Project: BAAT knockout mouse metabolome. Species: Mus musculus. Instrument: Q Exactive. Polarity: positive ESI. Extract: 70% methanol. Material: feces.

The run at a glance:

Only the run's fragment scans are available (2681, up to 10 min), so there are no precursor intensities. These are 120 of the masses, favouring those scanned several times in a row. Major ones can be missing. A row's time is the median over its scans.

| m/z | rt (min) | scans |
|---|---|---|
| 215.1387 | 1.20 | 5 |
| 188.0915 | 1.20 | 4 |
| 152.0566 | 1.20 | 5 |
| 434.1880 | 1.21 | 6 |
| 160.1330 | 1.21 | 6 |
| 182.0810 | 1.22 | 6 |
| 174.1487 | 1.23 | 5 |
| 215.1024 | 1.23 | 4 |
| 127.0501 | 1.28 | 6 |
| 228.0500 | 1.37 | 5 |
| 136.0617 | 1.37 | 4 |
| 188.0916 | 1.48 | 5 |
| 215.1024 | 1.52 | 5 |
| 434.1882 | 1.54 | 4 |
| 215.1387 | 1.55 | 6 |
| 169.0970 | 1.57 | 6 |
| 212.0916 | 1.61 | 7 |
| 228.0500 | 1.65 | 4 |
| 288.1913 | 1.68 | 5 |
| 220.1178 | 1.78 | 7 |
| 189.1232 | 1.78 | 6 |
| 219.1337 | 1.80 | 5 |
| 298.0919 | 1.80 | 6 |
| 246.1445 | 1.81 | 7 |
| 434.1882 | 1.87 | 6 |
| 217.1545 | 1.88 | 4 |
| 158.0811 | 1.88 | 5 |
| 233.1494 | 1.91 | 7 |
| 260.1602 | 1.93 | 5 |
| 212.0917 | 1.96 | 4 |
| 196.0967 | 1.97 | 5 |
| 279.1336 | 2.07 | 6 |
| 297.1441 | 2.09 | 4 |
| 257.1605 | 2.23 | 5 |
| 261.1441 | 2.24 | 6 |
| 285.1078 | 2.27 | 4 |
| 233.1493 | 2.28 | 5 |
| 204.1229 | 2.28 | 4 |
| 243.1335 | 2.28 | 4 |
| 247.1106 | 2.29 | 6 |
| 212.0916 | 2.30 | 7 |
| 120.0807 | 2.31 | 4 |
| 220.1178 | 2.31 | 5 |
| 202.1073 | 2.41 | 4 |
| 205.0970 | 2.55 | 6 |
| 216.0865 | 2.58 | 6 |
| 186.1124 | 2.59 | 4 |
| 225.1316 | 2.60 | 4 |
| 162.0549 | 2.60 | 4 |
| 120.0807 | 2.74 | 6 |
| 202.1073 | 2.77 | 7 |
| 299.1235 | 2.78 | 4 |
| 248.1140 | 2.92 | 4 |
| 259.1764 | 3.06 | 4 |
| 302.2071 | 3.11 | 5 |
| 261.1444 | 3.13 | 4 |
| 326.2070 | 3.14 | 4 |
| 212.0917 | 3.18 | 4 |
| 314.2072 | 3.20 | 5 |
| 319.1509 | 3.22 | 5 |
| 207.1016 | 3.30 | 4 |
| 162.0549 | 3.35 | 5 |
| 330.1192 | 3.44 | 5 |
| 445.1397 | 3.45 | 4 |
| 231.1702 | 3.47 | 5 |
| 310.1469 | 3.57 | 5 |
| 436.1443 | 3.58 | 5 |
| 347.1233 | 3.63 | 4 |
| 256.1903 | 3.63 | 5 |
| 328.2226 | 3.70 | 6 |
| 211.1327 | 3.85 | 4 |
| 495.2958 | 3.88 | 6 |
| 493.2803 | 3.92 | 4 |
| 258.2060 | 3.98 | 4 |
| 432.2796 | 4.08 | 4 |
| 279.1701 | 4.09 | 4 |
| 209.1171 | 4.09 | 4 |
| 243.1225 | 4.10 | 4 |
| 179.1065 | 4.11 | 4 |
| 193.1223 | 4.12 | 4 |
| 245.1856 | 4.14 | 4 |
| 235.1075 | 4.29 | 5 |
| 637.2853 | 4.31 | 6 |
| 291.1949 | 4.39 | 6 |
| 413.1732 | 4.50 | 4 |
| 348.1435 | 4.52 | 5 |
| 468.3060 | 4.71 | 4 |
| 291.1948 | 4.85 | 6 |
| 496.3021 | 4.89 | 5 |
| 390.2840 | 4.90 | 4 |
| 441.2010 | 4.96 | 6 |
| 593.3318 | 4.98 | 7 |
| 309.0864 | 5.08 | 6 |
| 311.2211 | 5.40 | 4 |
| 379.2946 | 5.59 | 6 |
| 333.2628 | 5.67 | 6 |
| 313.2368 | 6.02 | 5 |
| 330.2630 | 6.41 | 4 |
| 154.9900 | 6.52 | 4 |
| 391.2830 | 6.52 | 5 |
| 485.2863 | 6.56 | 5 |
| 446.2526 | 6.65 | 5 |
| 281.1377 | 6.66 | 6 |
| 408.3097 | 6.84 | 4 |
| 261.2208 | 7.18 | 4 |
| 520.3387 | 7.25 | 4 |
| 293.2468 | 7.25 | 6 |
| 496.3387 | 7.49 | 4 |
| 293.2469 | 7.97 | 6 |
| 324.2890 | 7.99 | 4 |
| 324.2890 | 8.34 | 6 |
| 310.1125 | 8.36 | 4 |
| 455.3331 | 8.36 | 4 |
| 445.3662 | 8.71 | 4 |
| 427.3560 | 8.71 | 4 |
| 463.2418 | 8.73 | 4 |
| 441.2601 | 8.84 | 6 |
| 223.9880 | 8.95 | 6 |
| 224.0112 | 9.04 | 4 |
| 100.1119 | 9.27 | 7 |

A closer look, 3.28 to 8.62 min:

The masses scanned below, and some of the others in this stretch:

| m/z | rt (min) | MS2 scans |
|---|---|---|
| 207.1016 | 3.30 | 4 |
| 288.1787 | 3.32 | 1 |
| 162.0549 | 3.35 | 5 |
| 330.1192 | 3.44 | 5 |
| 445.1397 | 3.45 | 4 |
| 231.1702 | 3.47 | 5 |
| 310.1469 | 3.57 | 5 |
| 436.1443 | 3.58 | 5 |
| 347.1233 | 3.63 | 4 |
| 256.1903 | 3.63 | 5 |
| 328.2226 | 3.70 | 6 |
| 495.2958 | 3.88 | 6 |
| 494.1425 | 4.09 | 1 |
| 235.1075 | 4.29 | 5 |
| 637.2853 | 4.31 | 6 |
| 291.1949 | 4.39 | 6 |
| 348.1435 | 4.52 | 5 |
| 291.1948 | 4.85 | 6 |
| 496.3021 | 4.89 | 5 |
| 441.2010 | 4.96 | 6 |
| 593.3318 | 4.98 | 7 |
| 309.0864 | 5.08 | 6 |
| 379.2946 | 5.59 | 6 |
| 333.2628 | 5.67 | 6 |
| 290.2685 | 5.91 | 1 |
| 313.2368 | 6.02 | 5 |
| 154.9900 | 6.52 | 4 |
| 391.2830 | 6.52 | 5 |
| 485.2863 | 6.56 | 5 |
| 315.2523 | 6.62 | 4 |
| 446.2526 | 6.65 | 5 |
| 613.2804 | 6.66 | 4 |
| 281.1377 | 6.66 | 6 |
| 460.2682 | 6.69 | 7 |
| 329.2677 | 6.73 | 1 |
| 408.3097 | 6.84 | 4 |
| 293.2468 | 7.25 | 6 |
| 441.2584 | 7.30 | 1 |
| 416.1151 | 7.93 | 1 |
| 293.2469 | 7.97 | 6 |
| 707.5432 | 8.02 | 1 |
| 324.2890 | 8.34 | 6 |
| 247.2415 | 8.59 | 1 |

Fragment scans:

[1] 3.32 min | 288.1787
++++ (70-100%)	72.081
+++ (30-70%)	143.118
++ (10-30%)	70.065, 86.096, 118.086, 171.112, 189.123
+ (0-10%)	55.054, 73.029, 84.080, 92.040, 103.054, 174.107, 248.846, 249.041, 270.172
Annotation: By mass alone: 143.118 C7H15N2O+, 118.086 C5H12NO2+, 86.096 C5H12N+, 72.081 C4H10N+, 70.065 C4H8N+.

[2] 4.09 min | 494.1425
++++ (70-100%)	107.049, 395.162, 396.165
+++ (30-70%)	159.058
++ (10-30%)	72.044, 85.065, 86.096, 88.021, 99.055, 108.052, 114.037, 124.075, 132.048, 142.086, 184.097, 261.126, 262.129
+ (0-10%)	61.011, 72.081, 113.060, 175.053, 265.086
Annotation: C21H25N4O8S+; most likely C21H24N4O8S as [M+H]+. No structure assigned. What was isolated is the M+1 isotope of that ion.

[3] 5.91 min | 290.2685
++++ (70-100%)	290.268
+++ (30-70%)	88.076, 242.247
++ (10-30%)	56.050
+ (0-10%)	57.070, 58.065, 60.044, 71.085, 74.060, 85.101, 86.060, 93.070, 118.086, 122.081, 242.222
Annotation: Fragments: 242.247 C15H32NO+, 88.076 C4H10NO+, 74.060 C3H8NO+, 56.050 C3H6N+. C16H36NO3+; most likely C16H35NO3 as [M+H]+. No structure assigned.
Possible structures for C16H35NO3 [M+H]+ (probability): N,N-bis(2-hydroxyethyl)dodecan-1-amine oxide, CCCCCCCCCCCC[N+]([O-])(CCO)CCO: 49%; other: 51%

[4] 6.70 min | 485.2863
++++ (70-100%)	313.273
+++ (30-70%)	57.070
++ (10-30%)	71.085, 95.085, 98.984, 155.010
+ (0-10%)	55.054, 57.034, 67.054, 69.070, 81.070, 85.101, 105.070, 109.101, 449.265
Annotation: Assigned ions: 313.273 C19H37O3+, 98.984 H4O4P+, 57.070 C4H9+. A weak lead: LPG 16:0, C22H45O9P, [M+H]+.

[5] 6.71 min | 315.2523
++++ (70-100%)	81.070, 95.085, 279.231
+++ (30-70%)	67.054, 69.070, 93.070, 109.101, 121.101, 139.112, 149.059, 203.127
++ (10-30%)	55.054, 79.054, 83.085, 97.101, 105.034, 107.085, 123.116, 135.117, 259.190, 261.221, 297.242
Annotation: A weak lead: FA 18:1;O2, C18H34O4, [M+H]+.

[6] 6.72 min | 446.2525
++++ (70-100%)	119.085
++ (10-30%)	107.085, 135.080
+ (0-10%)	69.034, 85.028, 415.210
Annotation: C25H36NO6+; most likely C25H32O6 as [M+NH4]+. No structure assigned.
Possible structures for C25H32O6 [M+NH4]+ (probability): Cc1ccc(C2OC(C(O)CO)C3OC(c4ccc(C)c(C)c4)OC(C)C3O2)cc1C: 13%; Cc1ccc(C2OC3COC(c4ccc(C(C)C)cc4)OC3C(C(O)CO)O2)cc1C: 9%; Cc1ccc(C2OCC3OC(c4ccc(C(C)C)cc4)OC(C(O)CO)C3O2)cc1C: 5%; other: 73%

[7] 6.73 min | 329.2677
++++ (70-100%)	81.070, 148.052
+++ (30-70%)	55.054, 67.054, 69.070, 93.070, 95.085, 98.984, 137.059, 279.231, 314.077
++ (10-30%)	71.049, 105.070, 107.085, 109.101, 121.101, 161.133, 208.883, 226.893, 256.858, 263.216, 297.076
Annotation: Composition C19H37O4+; not identified further. Likely class: Fatty Acyls.

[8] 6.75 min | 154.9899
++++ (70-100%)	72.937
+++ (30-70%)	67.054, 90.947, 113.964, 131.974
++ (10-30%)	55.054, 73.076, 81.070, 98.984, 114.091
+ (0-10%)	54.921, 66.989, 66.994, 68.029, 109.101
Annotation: Likely iron adduct ion: FeC4H7N2O+.

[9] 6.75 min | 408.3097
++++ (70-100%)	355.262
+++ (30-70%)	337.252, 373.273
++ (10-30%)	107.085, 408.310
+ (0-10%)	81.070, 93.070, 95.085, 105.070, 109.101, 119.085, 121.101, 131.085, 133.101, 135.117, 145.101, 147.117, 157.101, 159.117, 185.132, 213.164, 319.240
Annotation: Tentatively 7alpha-hydroxy-3-oxo-5beta-cholan-24-oate, CC(CCC(=O)O)C1CCC2C3C(O)CC4CC(=O)CCC4(C)C3CCC12C or a related isomer (C24H38O4, [M+NH4]+). Likely class: Steroids and steroid derivatives.

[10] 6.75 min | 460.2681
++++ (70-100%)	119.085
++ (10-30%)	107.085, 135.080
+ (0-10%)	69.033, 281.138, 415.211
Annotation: Ion formula probably C26H38NO6+. A better scan would help confirm this.

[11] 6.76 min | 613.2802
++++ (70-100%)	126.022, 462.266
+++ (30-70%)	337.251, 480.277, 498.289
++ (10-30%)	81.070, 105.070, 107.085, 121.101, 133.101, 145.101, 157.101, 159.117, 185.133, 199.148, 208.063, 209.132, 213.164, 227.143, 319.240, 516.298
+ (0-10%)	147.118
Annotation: Tentatively 3-Sulfocholyltaurine, CC(CCC(=O)NCCS(=O)(=O)O)C1CCC2C3C(O)CC4CC(OS(=O)(=O)O)CCC4(C)C3CC(O)C12C or a related isomer (C26H45NO10S2, [M+NH4]+). Likely class: Steroids and steroid derivatives.
Possible structures for C26H45NO10S2 [M+NH4]+ (probability): 3-Sulfocholyltaurine, CC(CCC(=O)NCCS(=O)(=O)O)C1CCC2C3C(O)CC4CC(OS(=O)(=O)O)CCC4(C)C3CC(O)C12C: 26%; CC(CCC(=O)NCCS(=O)(=O)O)C1CCC2C3C(OS(=O)(=O)O)CC4CC(O)CCC4(C)C3CC(O)C12C: 16%; other: 58%

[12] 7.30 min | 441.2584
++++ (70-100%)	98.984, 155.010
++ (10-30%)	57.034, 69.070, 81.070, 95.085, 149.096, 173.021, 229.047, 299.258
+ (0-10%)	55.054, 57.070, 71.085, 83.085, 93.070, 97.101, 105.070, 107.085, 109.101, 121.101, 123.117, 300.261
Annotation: Probably LPG O-14:1, C20H41O8P, as [M+H]+.

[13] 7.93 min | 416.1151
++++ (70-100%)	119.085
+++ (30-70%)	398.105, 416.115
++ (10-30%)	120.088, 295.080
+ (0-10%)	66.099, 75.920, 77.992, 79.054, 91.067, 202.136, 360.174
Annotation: C15H23NNaO11+; most likely C15H23NO11 as [M+Na]+. No structure assigned. Another ion of the same compound would help confirm this.

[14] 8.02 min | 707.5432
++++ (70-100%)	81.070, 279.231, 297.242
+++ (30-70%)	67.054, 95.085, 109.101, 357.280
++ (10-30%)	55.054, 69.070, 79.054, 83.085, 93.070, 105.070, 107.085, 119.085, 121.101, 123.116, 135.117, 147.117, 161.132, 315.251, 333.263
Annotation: Ranked ion formulas (unconfirmed): C42H75O8+ 0.81. The first would be C42H74O8 as [M+H]+. Assuming C42H75O8+: peaks explained: 297.242 C18H33O3+, 279.231 C18H31O2+, 81.070 C6H9+.

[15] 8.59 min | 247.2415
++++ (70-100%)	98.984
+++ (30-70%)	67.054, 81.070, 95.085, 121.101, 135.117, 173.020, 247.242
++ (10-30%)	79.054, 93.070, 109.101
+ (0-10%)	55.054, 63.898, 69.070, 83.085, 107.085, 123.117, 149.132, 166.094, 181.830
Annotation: Fragment formulas: 121.101 C9H13+, 95.085 C7H11+, 81.070 C6H9+, 67.054 C5H7+. Composition C18H31+; not identified further.
Possible structures for C18H32O [M+H-H2O]+ (probability): octadeca-7,9,12-trien-6-ol, CCCCCC=CCC=CC=CC(O)CCCCC: 7%; other: 93%

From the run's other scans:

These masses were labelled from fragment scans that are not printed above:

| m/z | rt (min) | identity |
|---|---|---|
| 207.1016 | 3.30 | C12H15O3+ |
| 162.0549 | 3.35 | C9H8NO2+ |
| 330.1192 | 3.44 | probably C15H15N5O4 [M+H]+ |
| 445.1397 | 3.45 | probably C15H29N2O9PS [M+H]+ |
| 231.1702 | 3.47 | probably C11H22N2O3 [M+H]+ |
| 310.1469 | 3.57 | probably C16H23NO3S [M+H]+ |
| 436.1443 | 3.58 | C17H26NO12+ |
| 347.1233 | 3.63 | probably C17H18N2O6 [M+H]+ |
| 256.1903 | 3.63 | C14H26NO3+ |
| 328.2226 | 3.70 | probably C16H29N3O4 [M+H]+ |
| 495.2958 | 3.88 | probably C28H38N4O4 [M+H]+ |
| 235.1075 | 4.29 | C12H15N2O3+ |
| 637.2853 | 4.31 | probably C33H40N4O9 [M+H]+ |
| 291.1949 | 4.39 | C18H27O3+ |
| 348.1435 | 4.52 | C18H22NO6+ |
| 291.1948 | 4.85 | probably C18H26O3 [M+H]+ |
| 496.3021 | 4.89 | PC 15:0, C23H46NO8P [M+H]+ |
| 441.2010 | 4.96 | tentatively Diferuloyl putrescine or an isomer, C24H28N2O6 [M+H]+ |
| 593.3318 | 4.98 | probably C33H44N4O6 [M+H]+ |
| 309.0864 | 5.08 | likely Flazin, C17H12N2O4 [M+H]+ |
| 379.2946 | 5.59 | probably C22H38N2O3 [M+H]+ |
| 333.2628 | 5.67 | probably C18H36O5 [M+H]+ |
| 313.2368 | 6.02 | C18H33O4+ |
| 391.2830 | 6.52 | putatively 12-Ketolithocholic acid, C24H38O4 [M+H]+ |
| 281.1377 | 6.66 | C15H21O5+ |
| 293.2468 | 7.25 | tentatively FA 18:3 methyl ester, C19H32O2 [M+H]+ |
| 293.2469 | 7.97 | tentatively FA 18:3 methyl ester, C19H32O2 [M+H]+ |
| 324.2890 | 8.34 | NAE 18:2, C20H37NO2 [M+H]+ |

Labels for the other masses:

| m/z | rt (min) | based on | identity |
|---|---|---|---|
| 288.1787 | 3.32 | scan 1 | not assigned |
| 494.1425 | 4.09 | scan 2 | perhaps an isotope peak of C21H25N4O8S+ |
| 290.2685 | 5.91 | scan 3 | probably C16H35NO3 [M+H]+ |
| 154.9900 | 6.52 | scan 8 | probably an iron adduct ion |
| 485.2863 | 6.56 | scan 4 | tentatively LPG 16:0, C22H45O9P [M+H]+ |
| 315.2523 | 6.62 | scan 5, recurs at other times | tentatively FA 18:1;O2, C18H34O4 [M+H]+ (perhaps background, or a peak's tail) |
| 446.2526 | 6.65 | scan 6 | probably C25H32O6 [M+NH4]+ |
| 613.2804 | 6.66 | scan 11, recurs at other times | tentatively 3-Sulfocholyltaurine or an isomer, C26H45NO10S2 [M+NH4]+ (perhaps background, or a peak's tail) |
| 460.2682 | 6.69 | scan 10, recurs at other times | tentatively C26H38NO6+ (perhaps background, or a peak's tail) |
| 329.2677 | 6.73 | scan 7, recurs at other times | C19H37O4+ (perhaps background, or a peak's tail) |
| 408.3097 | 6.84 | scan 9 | tentatively 7alpha-hydroxy-3-oxo-5beta-cholan-24-oate or an isomer, C24H38O4 [M+NH4]+ |
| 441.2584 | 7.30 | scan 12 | likely LPG O-14:1, C20H41O8P [M+H]+ |
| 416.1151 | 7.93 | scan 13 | probably C15H23NO11 [M+Na]+ |
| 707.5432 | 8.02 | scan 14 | not assigned |
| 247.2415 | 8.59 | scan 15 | C18H31+ |